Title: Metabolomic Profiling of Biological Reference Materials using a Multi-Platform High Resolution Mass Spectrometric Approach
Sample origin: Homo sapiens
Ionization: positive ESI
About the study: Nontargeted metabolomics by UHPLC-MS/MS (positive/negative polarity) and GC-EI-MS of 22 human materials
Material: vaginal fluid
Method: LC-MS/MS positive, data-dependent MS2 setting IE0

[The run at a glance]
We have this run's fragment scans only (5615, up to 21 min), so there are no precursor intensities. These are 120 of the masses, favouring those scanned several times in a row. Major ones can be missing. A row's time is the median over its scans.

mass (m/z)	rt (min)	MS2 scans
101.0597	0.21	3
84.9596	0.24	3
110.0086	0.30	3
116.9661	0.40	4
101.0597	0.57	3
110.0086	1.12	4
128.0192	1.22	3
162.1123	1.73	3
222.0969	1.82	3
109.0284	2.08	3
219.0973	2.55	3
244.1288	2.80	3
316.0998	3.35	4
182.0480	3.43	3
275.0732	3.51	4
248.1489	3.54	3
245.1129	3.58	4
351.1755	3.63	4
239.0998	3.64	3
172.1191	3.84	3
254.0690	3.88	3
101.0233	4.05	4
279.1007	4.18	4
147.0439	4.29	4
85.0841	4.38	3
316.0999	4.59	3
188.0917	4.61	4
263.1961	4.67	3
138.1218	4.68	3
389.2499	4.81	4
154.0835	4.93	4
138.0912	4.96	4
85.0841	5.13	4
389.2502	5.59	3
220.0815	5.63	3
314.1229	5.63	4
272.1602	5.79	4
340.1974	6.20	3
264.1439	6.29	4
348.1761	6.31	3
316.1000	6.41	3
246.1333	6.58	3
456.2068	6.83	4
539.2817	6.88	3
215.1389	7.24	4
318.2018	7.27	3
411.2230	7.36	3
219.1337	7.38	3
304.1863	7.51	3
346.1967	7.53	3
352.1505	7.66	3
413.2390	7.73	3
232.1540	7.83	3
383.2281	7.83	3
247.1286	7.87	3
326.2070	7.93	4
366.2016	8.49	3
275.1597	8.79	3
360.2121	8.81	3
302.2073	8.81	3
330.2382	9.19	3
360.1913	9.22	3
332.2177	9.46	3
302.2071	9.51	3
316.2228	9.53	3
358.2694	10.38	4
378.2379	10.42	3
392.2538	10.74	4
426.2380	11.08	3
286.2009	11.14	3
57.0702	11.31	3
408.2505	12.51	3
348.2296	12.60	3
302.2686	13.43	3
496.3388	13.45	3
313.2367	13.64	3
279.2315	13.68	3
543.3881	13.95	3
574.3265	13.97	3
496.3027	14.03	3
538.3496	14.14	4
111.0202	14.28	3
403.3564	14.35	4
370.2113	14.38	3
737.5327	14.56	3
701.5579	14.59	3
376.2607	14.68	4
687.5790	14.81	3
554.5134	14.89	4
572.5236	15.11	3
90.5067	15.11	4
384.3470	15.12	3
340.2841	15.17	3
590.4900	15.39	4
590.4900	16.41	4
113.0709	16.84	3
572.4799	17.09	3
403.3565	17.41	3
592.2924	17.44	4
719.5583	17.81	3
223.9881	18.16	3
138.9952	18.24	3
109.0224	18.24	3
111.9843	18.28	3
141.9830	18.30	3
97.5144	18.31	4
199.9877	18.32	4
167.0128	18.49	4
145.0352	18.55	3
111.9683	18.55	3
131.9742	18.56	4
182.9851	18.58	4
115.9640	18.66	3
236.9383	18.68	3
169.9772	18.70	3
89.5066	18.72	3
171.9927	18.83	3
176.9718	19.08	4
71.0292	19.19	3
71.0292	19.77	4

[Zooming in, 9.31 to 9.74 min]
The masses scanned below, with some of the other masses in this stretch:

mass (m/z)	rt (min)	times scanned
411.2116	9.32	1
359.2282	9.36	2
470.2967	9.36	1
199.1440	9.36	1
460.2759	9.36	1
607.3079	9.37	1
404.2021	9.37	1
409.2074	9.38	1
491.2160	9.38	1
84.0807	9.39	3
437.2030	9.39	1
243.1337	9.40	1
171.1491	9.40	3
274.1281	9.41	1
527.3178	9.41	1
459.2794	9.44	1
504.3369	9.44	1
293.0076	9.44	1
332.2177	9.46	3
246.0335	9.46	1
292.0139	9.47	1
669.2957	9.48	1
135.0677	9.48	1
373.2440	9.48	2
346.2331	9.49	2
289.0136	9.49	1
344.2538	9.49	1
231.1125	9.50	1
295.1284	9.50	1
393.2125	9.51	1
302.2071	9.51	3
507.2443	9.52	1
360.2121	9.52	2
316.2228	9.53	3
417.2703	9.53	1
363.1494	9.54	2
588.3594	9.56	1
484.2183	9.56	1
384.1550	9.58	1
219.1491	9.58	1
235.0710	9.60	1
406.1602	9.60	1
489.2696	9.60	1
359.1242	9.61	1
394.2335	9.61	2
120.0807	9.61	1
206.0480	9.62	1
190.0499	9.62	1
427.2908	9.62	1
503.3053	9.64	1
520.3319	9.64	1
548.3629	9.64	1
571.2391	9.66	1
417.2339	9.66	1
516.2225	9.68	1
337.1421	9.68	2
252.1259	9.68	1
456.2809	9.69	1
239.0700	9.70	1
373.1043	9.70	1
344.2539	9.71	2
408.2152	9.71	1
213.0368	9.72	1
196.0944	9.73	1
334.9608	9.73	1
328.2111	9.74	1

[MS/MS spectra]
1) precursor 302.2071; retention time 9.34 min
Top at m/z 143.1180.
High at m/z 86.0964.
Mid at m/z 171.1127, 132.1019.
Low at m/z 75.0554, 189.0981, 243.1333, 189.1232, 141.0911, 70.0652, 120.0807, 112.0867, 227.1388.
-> Ion C14H28N3O4+, likely [M+H]+ of C14H27N3O4; structure open.
Peak assignments:
  75.0554: C2H7N2O+
  86.0964: C5H12N+
  132.1019: C6H14NO2+ (C8H14N2O2 lost)
  143.1180: C7H15N2O+ (C7H13NO3 lost)
  171.1127: C8H15N2O2+ (C6H13NO2 lost)
Possible structures for C14H27N3O4 [M+H]+ (probability):
  0.17 Gly-Ile-Ile, CCC(C)C(NC(=O)C(NC(=O)CN)C(C)CC)C(=O)O
  0.05 Gly-Leu-Ile, CCC(C)C(NC(=O)C(CC(C)C)NC(=O)CN)C(=O)O
  0.04 Gly-Ile-Leu, CCC(C)C(NC(=O)CN)C(=O)NC(CC(C)C)C(=O)O
  0.74 none of these

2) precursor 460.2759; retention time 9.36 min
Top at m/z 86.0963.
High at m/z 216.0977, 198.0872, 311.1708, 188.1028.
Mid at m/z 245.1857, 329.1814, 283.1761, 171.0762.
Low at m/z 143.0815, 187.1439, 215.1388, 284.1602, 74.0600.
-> Ion C20H38N5O7+, likely [M+H]+ of C20H37N5O7; structure open.
Peak assignments:
  74.0600: C3H8NO+
  86.0963: C5H12N+
  143.0815: C6H11N2O2+
  171.0762: C7H11N2O3+
  187.1439: C9H19N2O2+
  188.1028: C7H14N3O3+
  198.0872: C8H12N3O3+
  215.1388: C10H19N2O3+
  216.0977: C8H14N3O4+
  245.1857: C12H25N2O3+
  283.1761: C13H23N4O3+ (C7H15NO4 lost)
  284.1602: C13H22N3O4+ (C7H16N2O3 lost)
  311.1708: C14H23N4O4+ (C6H15NO3 lost)
  329.1814: C14H25N4O5+ (C6H13NO2 lost)

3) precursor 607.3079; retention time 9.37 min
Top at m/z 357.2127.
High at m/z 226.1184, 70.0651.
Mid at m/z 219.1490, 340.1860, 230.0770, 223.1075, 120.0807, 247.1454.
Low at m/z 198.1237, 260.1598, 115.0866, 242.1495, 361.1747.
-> Ion C28H43N6O9+, likely [M+H]+ of C28H42N6O9; structure open. Class: Polypeptides.
Peak assignments:
  70.0651: C4H8N+
  115.0866: C5H11N2O+
  120.0807: C8H10N+
  198.1237: C9H16N3O2+
  219.1490: C13H19N2O+
  223.1075: C11H15N2O3+
  226.1184: C10H16N3O3+
  230.0770: C8H12N3O5+
  242.1495: C11H20N3O3+
  260.1598: C11H22N3O4+
  340.1860: C16H26N3O5+

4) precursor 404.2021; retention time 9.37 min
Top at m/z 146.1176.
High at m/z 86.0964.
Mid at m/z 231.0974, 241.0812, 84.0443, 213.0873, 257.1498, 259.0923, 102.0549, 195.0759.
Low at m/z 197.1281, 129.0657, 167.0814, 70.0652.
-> Ion C17H30N3O8+, likely [M+H]+ of C17H29N3O8; structure open.
Peak assignments:
  70.0652: C4H8N+
  84.0443: C4H6NO+
  86.0964: C5H12N+
  102.0549: C4H8NO2+
  129.0657: C5H9N2O2+
  146.1176: C7H16NO2+
  167.0814: C8H11N2O2+
  195.0759: C9H11N2O3+
  197.1281: C10H17N2O2+
  213.0873: C9H13N2O4+ (C8H17NO4 lost)
  231.0974: C9H15N2O5+ (C8H15NO3 lost)
  241.0812: C10H13N2O5+ (C7H17NO3 lost)
  257.1498: C12H21N2O4+ (C5H9NO4 lost)
  259.0923: C10H15N2O6+ (C7H15NO2 lost)
Possible structures for C17H29N3O8 [M+H]+ (probability):
  0.16 COC(=O)C(CC(C)C)NC(=O)C(CCC(=O)O)NC(=O)C(N)CCC(=O)O (in silico)
  0.04 CCC(C)C(NC(=O)C(CCC(=O)O)NC(=O)C(N)CCC(=O)O)C(=O)OC (in silico)
  0.80 none of these

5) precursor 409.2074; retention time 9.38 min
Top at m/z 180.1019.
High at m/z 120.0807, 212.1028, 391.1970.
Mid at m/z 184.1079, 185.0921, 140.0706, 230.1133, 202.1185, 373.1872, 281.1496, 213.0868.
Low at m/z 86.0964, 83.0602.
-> Ion C19H29N4O6+, likely [M+H]+ of C19H28N4O6; structure open. Class: Polypeptides.
Peak assignments:
  83.0602: C4H7N2+
  86.0964: C5H12N+
  120.0807: C8H10N+
  140.0706: C7H10NO2+
  180.1019: C10H14NO2+
  184.1079: C8H14N3O2+
  185.0921: C8H13N2O3+
  202.1185: C8H16N3O3+
  212.1028: C9H14N3O3+ (C10H15NO3 lost)
  213.0868: C9H13N2O4+ (C10H16N2O2 lost)
  230.1133: C9H16N3O4+ (C10H13NO2 lost)
  281.1496: C14H21N2O4+ (C5H8N2O2 lost)
  373.1872: C19H25N4O4+ (2 H2O lost)
  391.1970: C19H27N4O5+ (H2O lost)
Possible structures for C19H28N4O6 [M+H]+ (probability):
  0.25 COC(=O)C(Cc1ccccc1)NC(=O)C(NC(=O)C(N)CCC(N)=O)C(C)O (in silico)
  0.75 none of these

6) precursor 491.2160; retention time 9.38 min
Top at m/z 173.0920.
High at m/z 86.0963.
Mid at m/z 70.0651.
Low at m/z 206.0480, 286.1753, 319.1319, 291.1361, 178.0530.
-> Ion C20H35N4O8S+, likely [M+H]+ of C20H34N4O8S; structure open.
Peak assignments:
  70.0651: C4H8N+
  86.0963: C5H12N+
  173.0920: C7H13N2O3+
  206.0480: C7H12NO4S+
  286.1753: C13H24N3O4+
Possible structures for C20H34N4O8S [M+H]+ (probability):
  0.19 CC(C)CC(NC(=O)OC1CCN(S(C)(=O)=O)CC1)C(=O)NC(CC1CCNC1=O)C(=O)O (in silico)
  0.81 none of these

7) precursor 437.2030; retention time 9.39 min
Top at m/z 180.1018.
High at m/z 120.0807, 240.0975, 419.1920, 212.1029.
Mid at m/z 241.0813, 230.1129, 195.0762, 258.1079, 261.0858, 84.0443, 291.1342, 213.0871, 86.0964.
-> Tentative composition C20H29N4O7+. This spectrum alone may not be enough to confirm it.
Peak assignments:
  84.0443: C4H6NO+
  86.0964: C5H12N+
  120.0807: C8H10N+
  180.1018: C10H14NO2+
  195.0762: C9H11N2O3+
  212.1029: C9H14N3O3+
  213.0871: C9H13N2O4+
  230.1129: C9H16N3O4+
  240.0975: C10H14N3O4+ (C10H15NO3 lost)
  241.0813: C10H13N2O5+ (C10H16N2O2 lost)
  258.1079: C10H16N3O5+ (C10H13NO2 lost)
  291.1342: C15H19N2O4+ (C5H10N2O3 lost)
  419.1920: C20H27N4O6+ (H2O lost)

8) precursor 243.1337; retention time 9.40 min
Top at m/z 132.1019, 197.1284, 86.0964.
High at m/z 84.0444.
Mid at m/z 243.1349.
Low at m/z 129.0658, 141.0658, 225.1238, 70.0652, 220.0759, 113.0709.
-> Composition C11H19N2O4+; not identified further. Possibly formed in the source.
Peak assignments:
  84.0444: C4H6NO+ (C7H13NO3 lost)
  86.0964: C5H12N+ (C6H7NO4 lost)
  129.0658: C5H9N2O2+ (C6H10O2 lost)
  132.1019: C6H14NO2+ (C5H5NO2 lost)
  141.0658: C6H9N2O2+ (C5H10O2 lost)
  197.1284: C10H17N2O2+ (CH2O2 lost)
  225.1238: C11H17N2O3+ (H2O lost)
  243.1349: C11H19N2O4+ precursor

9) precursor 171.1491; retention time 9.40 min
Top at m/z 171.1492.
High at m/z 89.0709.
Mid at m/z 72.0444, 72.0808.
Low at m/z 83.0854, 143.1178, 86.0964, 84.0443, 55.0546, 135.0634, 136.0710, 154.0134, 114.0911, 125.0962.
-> Composition C9H19N2O+; not identified further.
Peak assignments:
  55.0546: C4H7+ (C5H12N2O lost)
  72.0444: C3H6NO+ (C6H13N lost)
  72.0808: C4H10N+ (C5H9NO lost)
  83.0854: C6H11+ (C3H8N2O lost)
  84.0443: C4H6NO+ (C5H13N lost)
  86.0964: C5H12N+ (C4H7NO lost)
  89.0709: C3H9N2O+ (C6H10 lost)
  143.1178: C7H15N2O+ (C2H4 lost)
  171.1492: C9H19N2O+ precursor

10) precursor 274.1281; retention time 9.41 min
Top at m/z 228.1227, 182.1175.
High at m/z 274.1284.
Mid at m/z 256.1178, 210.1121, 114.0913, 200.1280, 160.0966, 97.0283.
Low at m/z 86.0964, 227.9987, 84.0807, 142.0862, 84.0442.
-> Ion C12H20NO6+, likely [M+H]+ of C12H19NO6; structure open. Class: Carboxylic acids and derivatives.
Peak assignments:
  84.0442: C4H6NO+ (C8H14O5 lost)
  84.0807: C5H10N+ (C7H10O6 lost)
  86.0964: C5H12N+ (C7H8O6 lost)
  97.0283: C5H5O2+ (C7H15NO4 lost)
  114.0913: C6H12NO+ (C6H8O5 lost)
  142.0862: C7H12NO2+ (C5H8O4 lost)
  160.0966: C7H14NO3+ (C5H6O3 lost)
  182.1175: C10H16NO2+ (C2H4O4 lost)
  200.1280: C10H18NO3+ (C2H2O3 lost)
  210.1121: C11H16NO3+ (CH2O2 + H2O lost)
  228.1227: C11H18NO4+ (CH2O2 lost)
  256.1178: C12H18NO5+ (H2O lost)
  274.1284: C12H20NO6+ precursor

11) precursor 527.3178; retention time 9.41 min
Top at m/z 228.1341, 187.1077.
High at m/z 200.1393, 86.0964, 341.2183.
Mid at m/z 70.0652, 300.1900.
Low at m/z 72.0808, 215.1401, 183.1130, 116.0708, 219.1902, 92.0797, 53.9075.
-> Ion C24H43N6O7+, likely [M+H]+ of C24H42N6O7; structure open.
Peak assignments:
  70.0652: C4H8N+
  72.0808: C4H10N+
  86.0964: C5H12N+
  187.1077: C8H15N2O3+
  200.1393: C9H18N3O2+
  228.1341: C10H18N3O3+
  300.1900: C12H24N6O3+•
  341.2183: C16H29N4O4+ (C8H14N2O3 lost)

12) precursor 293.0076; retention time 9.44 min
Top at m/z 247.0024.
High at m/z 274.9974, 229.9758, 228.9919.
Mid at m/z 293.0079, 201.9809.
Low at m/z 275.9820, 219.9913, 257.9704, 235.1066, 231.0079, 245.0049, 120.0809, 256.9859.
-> Candidate ion formulas, none certain: C8H9N2O8S+ 0.45. Losses from the precursor: H2O to 274.9974, CH2O2 to 247.0024, CH2O2 + H2O to 228.9919.

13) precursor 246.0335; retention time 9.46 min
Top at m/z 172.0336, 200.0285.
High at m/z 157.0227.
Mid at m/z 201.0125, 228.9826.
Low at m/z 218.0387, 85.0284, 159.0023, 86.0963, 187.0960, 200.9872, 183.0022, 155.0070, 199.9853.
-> Losses from the precursor: CH3NO to 201.0125, CH2O2 to 200.0285, C2H2O3 to 172.0336.

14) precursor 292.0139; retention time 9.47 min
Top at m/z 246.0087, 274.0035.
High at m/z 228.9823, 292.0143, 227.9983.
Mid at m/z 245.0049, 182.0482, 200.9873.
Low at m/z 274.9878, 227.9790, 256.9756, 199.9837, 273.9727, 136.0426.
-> Candidate ion formulas, none certain: C11H12Cl2NO4+ 0.36. Losses from the precursor: H2O to 274.0035, CH2O2 to 246.0087, CH2O2 + H2O to 227.9983.

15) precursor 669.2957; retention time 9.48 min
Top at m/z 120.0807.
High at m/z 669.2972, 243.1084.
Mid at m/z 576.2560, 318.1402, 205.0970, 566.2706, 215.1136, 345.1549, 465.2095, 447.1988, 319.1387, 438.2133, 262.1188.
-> Ion C31H41N8O9+, likely [M+H]+ of C31H40N8O9; structure open.
Peak assignments:
  120.0807: C8H10N+
  205.0970: C11H13N2O2+
  215.1136: C8H15N4O3+
  262.1188: C13H16N3O3+
  318.1402: C11H20N5O6+
  319.1387: C14H23O8+
  447.1988: C20H27N6O6+
  465.2095: C20H29N6O7+
  566.2706: C28H36N7O6+ (C3H5NO3 lost)
  576.2560: C29H34N7O6+ (C2H7NO3 lost)
  669.2972: C31H41N8O9+ precursor

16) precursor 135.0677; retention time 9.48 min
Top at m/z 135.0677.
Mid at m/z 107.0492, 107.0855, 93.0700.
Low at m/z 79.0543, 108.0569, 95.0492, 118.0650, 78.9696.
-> Losses from the precursor: HCN to 108.0569. By mass alone: 118.0650 C8H8N+, 107.0492 C7H7O+, 95.0492 C6H7O+, 93.0700 C7H9+, 79.0543 C6H7+.

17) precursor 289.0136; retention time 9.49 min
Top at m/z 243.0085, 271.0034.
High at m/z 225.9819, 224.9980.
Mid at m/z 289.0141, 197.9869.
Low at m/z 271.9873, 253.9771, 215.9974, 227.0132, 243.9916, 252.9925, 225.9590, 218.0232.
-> Ion C11H11Cl2N2O3+, likely [M+H]+ of C11H10Cl2N2O3; structure open.
Peak assignments:
  197.9869: C9H6Cl2N+ (C2H5NO3 lost)
  224.9980: C10H7Cl2N2+ (CH2O2 + H2O lost)
  225.9819: C10H6Cl2NO+ (CH5NO2 lost)
  243.0085: C10H9Cl2N2O+ (CH2O2 lost)
  271.0034: C11H9Cl2N2O2+ (H2O lost)
  271.9873: C11H8Cl2NO3+ (NH3 lost)
  289.0141: C11H11Cl2N2O3+ precursor

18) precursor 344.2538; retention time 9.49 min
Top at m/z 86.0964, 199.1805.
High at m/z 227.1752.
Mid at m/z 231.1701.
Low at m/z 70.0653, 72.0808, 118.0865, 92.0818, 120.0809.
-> Ion C17H34N3O4+, likely [M+H]+ of C17H33N3O4; structure open.
Peak assignments:
  86.0964: C5H12N+
  199.1805: C11H23N2O+ (C6H11NO3 lost)
  227.1752: C12H23N2O2+ (C5H11NO2 lost)
  231.1701: C11H23N2O3+ (C6H11NO lost)
Possible structures for C17H33N3O4 [M+H]+ (probability):
  0.18 Ile-Ile-Val, CCC(C)C(N)C(=O)NC(C(=O)NC(C(=O)O)C(C)C)C(C)CC
  0.07 Leu-Ile-Val, CCC(C)C(NC(=O)C(N)CC(C)C)C(=O)NC(C(=O)O)C(C)C
  0.07 Ile-Leu-Val, CCC(C)C(N)C(=O)NC(CC(C)C)C(=O)NC(C(=O)O)C(C)C
  0.05 Leu-Leu-Val, CC(C)CC(N)C(=O)NC(CC(C)C)C(=O)NC(C(=O)O)C(C)C
  0.63 none of these

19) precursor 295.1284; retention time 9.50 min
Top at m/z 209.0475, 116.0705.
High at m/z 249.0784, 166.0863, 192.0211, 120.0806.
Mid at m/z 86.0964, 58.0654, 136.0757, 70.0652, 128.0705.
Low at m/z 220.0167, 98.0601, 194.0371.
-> Ion C14H19N2O5+, likely [M+H]+ of C14H18N2O5; structure open.
Peak assignments:
  58.0654: C3H8N+
  70.0652: C4H8N+
  86.0964: C5H12N+
  98.0601: C5H8NO+ (C9H11NO4 lost)
  116.0705: C5H10NO2+ (C9H9NO3 lost)
  120.0806: C8H10N+ (C6H9NO5 lost)
  128.0705: C6H10NO2+ (C8H9NO3 lost)
  136.0757: C8H10NO+ (C6H9NO4 lost)
  166.0863: C9H12NO2+ (C5H7NO3 lost)
  209.0475: C13H7NO2+•

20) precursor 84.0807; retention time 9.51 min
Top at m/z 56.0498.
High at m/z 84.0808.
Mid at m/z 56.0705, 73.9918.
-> Ion C5H10N+, likely [M+H]+ of C5H9N; structure open.
Peak assignments:
  56.0498: C3H6N+ (C2H4 lost)
  84.0808: C5H10N+ precursor
Possible structures for C5H9N [M+H]+ (probability):
  0.33 Pentanenitrile, CCCCC#N
  0.06 2-Methylbutyronitrile, CCC(C)C#N
  0.04 1-methyl-1-azaspiro[2.2]pentane, CN1CC12CC2
  0.57 none of these

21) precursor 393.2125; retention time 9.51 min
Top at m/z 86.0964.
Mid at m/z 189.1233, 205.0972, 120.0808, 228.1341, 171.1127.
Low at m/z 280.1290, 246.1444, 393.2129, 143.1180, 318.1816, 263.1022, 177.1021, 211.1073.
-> Ion C19H29N4O5+, likely [M+H]+ of C19H28N4O5; structure open.
Peak assignments:
  86.0964: C5H12N+
  120.0808: C8H10N+
  143.1180: C7H15N2O+
  171.1127: C8H15N2O2+
  177.1021: C10H13N2O+
  189.1233: C8H17N2O3+
  205.0972: C11H13N2O2+ (C8H16N2O3 lost)
  228.1341: C10H18N3O3+ (C9H11NO2 lost)
  246.1444: C10H20N3O4+ (C9H9NO lost)
  263.1022: C13H15N2O4+ (C6H14N2O lost)
  280.1290: C13H18N3O4+ (C6H11NO lost)
  318.1816: C17H24N3O3+ (C2H5NO2 lost)
  393.2129: C19H29N4O5+ precursor

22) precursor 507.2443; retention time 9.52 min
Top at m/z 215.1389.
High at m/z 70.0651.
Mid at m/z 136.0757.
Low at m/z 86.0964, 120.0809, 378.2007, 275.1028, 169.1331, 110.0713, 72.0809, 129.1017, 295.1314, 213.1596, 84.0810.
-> Ion C24H35N4O8+, likely [M+H]+ of C24H34N4O8; structure open.
Peak assignments:
  70.0651: C4H8N+
  86.0964: C5H12N+
  120.0809: C8H10N+
  136.0757: C8H10NO+
  215.1389: C10H19N2O3+
Possible structures for C24H34N4O8 [M+H]+ (probability):
  0.13 CC(C)C(NC(=O)C1CCCN1C(=O)C(CCC(=O)O)NC(=O)C(N)Cc1ccc(O)cc1)C(=O)O (in silico)
  0.05 CC(C)C(NC(=O)C1CCCN1C(=O)C(Cc1ccc(O)cc1)NC(=O)C(N)CCC(=O)O)C(=O)O (in silico)
  0.82 none of these

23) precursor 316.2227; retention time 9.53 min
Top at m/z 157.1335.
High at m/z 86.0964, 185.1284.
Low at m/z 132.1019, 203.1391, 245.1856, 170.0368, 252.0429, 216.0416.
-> Ion C15H30N3O4+, likely [M+H]+ of C15H29N3O4; structure open.
Peak assignments:
  86.0964: C5H12N+
  132.1019: C6H14NO2+ (C9H16N2O2 lost)
  157.1335: C8H17N2O+ (C7H13NO3 lost)
  185.1284: C9H17N2O2+ (C6H13NO2 lost)
  203.1391: C9H19N2O3+ (C6H11NO lost)
Possible structures for C15H29N3O4 [M+H]+ (probability):
  0.08 Ala-Ile-Ile, CCC(C)C(NC(=O)C(NC(=O)C(C)N)C(C)CC)C(=O)O
  0.06 Ala-Ile-Leu, CCC(C)C(NC(=O)C(C)N)C(=O)NC(CC(C)C)C(=O)O
  0.05 Ala-Leu-Ile, CCC(C)C(NC(=O)C(CC(C)C)NC(=O)C(C)N)C(=O)O
  0.03 Ala-Leu-Leu, CC(C)CC(NC(=O)C(CC(C)C)NC(=O)C(C)N)C(=O)O
  0.78 none of these

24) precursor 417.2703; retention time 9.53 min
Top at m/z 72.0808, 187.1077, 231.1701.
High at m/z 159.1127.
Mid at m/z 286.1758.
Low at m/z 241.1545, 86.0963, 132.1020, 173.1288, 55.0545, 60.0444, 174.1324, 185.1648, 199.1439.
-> Ion C19H37N4O6+, likely [M+H]+ of C19H36N4O6; structure open.
Peak assignments:
  72.0808: C4H10N+
  86.0963: C5H12N+
  132.1020: C6H14NO2+
  159.1127: C7H15N2O2+
  187.1077: C8H15N2O3+
  231.1701: C11H23N2O3+ (C8H14N2O3 lost)
  241.1545: C12H21N2O3+ (C7H16N2O3 lost)
  286.1758: C13H24N3O4+ (C6H13NO2 lost)

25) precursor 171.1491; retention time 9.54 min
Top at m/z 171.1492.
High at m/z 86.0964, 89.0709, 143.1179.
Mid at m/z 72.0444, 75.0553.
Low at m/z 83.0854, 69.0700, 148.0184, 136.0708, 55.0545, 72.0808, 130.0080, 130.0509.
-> Ion C9H19N2O+, likely [M+H]+ of C9H18N2O; structure open.
Peak assignments:
  69.0700: C5H9+ (C4H10N2O lost)
  72.0444: C3H6NO+ (C6H13N lost)
  75.0553: C2H7N2O+ (C7H12 lost)
  83.0854: C6H11+ (C3H8N2O lost)
  86.0964: C5H12N+ (C4H7NO lost)
  89.0709: C3H9N2O+ (C6H10 lost)
  143.1179: C7H15N2O+ (C2H4 lost)
  171.1492: C9H19N2O+ precursor
Possible structures for C9H18N2O [M+H]+ (probability):
  0.17 3-Cyclohexyl-1,1-dimethylurea, CN(C)C(=O)NC1CCCCC1
  0.83 none of these

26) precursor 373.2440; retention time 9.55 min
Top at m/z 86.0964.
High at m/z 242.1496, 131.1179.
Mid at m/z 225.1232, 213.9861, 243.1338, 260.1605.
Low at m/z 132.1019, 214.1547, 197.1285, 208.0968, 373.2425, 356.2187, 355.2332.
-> [M+H]+ of C17H32N4O5; a weak lead is Gln-Leu-Ile, CCC(C)C(NC(=O)C(CC(C)C)NC(=O)C(N)CCC(N)=O)C(=O)O or something close to it.
Peak assignments:
  86.0964: C5H12N+
  131.1179: C6H15N2O+
  132.1019: C6H14NO2+
  197.1285: C10H17N2O2+ (C7H16N2O3 lost)
  214.1547: C10H20N3O2+ (C7H13NO3 lost)
  225.1232: C11H17N2O3+ (C6H16N2O2 lost)
  242.1496: C11H20N3O3+ (C6H13NO2 lost)
  243.1338: C11H19N2O4+ (C6H14N2O lost)
  260.1605: C11H22N3O4+ (C6H11NO lost)
  373.2425: C17H33N4O5+ precursor

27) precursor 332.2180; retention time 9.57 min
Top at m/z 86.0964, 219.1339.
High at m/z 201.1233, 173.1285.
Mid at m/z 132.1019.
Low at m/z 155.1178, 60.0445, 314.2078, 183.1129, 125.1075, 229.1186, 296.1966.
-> Ion C15H30N3O5+, likely [M+H]+ of C15H29N3O5; structure open.
Peak assignments:
  60.0445: C2H6NO+
  86.0964: C5H12N+
  132.1019: C6H14NO2+
  155.1178: C8H15N2O+ (C7H15NO4 lost)
  173.1285: C8H17N2O2+ (C7H13NO3 lost)
  201.1233: C9H17N2O3+ (C6H13NO2 lost)
  219.1339: C9H19N2O4+ (C6H11NO lost)
  314.2078: C15H28N3O4+ (H2O lost)
Possible structures for C15H29N3O5 [M+H]+ (probability):
  0.11 Ile-Ser-Ile, CCC(C)C(N)C(=O)NC(CO)C(=O)NC(C(=O)O)C(C)CC
  0.06 Leu-Ser-Leu, CC(C)CC(N)C(=O)NC(CO)C(=O)NC(CC(C)C)C(=O)O
  0.04 Ile-Ser-Leu, CCC(C)C(N)C(=O)NC(CO)C(=O)NC(CC(C)C)C(=O)O
  0.04 Leu-Ser-Ile, CCC(C)C(NC(=O)C(CO)NC(=O)C(N)CC(C)C)C(=O)O
  0.75 none of these

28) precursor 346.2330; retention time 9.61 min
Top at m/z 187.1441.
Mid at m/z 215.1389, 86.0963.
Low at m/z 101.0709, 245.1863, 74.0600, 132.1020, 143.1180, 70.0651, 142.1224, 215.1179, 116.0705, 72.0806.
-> Ion C16H32N3O5+, likely [M+H]+ of C16H31N3O5; structure open. Class: Polypeptides.
Peak assignments:
  86.0963: C5H12N+
  101.0709: C4H9N2O+
  187.1441: C9H19N2O2+ (C7H13NO3 lost)
  215.1389: C10H19N2O3+ (C6H13NO2 lost)
  245.1863: C12H25N2O3+ (C4H7NO2 lost)
Possible structures for C16H31N3O5 [M+H]+ (probability):
  0.13 Thr-Ile-Ile, CCC(C)C(NC(=O)C(NC(=O)C(N)C(C)O)C(C)CC)C(=O)O
  0.07 Thr-Ile-Leu, CCC(C)C(NC(=O)C(N)C(C)O)C(=O)NC(CC(C)C)C(=O)O
  0.05 Thr-Leu-Ile, CCC(C)C(NC(=O)C(CC(C)C)NC(=O)C(N)C(C)O)C(=O)O
  0.75 none of these

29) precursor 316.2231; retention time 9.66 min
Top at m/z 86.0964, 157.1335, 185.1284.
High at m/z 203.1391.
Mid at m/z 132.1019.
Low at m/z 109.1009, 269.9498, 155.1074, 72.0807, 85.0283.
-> Ion C15H30N3O4+, likely [M+H]+ of C15H29N3O4; structure open.
Peak assignments:
  86.0964: C5H12N+
  132.1019: C6H14NO2+ (C9H16N2O2 lost)
  157.1335: C8H17N2O+ (C7H13NO3 lost)
  185.1284: C9H17N2O2+ (C6H13NO2 lost)
  203.1391: C9H19N2O3+ (C6H11NO lost)
Possible structures for C15H29N3O4 [M+H]+ (probability):
  0.13 Leu-Ala-Leu, CC(C)CC(N)C(=O)NC(C)C(=O)NC(CC(C)C)C(=O)O
  0.87 none of these

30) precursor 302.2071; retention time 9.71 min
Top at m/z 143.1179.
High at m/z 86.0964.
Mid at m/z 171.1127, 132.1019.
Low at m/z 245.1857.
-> Ion C14H28N3O4+, likely [M+H]+ of C14H27N3O4; structure open.
Peak assignments:
  86.0964: C5H12N+
  132.1019: C6H14NO2+ (C8H14N2O2 lost)
  143.1179: C7H15N2O+ (C7H13NO3 lost)
  171.1127: C8H15N2O2+ (C6H13NO2 lost)
Possible structures for C14H27N3O4 [M+H]+ (probability):
  0.17 Gly-Ile-Ile, CCC(C)C(NC(=O)C(NC(=O)CN)C(C)CC)C(=O)O
  0.05 Gly-Leu-Ile, CCC(C)C(NC(=O)C(CC(C)C)NC(=O)CN)C(=O)O
  0.04 Gly-Ile-Leu, CCC(C)C(NC(=O)CN)C(=O)NC(CC(C)C)C(=O)O
  0.74 none of these

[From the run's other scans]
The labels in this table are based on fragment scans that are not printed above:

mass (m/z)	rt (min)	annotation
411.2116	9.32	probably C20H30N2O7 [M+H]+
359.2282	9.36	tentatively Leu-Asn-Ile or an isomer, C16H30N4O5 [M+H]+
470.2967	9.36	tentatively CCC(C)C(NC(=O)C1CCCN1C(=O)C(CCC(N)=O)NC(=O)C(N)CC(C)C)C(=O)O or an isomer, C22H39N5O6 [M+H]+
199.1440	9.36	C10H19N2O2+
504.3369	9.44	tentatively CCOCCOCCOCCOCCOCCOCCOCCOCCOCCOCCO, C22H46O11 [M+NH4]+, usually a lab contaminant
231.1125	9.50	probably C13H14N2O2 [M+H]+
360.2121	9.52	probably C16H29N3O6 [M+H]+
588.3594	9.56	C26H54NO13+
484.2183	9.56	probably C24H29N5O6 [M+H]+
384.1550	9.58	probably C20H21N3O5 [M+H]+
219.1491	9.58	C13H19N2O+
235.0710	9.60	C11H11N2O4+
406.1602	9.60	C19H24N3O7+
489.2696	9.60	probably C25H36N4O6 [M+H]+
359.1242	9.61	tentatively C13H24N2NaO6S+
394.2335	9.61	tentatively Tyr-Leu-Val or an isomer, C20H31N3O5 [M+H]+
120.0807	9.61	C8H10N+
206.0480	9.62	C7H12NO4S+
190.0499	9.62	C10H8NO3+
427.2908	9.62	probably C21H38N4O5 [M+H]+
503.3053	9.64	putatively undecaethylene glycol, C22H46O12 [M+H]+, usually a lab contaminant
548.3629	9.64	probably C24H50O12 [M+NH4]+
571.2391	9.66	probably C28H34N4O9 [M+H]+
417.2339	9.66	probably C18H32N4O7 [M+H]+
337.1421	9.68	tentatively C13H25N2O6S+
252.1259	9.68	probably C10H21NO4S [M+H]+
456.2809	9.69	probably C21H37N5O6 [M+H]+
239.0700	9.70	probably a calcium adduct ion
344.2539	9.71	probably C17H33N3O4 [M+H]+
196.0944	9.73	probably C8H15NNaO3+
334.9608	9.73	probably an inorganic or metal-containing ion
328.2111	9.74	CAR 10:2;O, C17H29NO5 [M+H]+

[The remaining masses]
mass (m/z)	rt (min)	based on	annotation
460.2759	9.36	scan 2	probably C20H37N5O7 [M+H]+
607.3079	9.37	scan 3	probably C28H42N6O9 [M+H]+
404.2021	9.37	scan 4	probably C17H29N3O8 [M+H]+
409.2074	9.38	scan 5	probably C19H28N4O6 [M+H]+
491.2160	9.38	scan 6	probably C20H34N4O8S [M+H]+
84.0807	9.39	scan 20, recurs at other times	probably C5H9N [M+H]+ (perhaps background, or a peak's tail)
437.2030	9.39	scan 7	tentatively C20H29N4O7+
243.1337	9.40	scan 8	C11H19N2O4+
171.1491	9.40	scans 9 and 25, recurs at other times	probably C9H18N2O [M+H]+ (perhaps background, or a peak's tail)
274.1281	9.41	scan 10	probably C12H19NO6 [M+H]+
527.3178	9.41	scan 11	probably C24H42N6O7 [M+H]+
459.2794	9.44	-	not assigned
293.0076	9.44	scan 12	not assigned
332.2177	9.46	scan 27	probably C15H29N3O5 [M+H]+
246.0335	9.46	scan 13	not assigned
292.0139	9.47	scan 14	not assigned
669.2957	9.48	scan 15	probably C31H40N8O9 [M+H]+
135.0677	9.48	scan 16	not assigned
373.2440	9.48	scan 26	tentatively Gln-Leu-Ile or an isomer, C17H32N4O5 [M+H]+
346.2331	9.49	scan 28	probably C16H31N3O5 [M+H]+
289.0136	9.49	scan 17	probably C11H10Cl2N2O3 [M+H]+
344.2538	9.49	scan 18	probably C17H33N3O4 [M+H]+
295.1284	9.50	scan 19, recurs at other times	probably C14H18N2O5 [M+H]+ (perhaps background, or a peak's tail)
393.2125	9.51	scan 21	probably C19H28N4O5 [M+H]+
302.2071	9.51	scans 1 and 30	probably C14H27N3O4 [M+H]+
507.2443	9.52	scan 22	probably C24H34N4O8 [M+H]+
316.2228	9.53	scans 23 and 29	probably C15H29N3O4 [M+H]+
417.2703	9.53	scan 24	probably C19H36N4O6 [M+H]+
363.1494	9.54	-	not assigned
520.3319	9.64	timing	probably [M+NH4]+ of the molecule that gives 503.3053 (putatively undecaethylene glycol), usually a lab contaminant
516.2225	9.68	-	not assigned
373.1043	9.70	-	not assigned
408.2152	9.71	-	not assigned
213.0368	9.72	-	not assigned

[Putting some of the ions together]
- At 9.64 min, 2 masses probably come from one molecule, putatively undecaethylene glycol (C22H46O12), usually a lab contaminant: 503.3053 [M+H]+ and 520.3319 [M+NH4]+.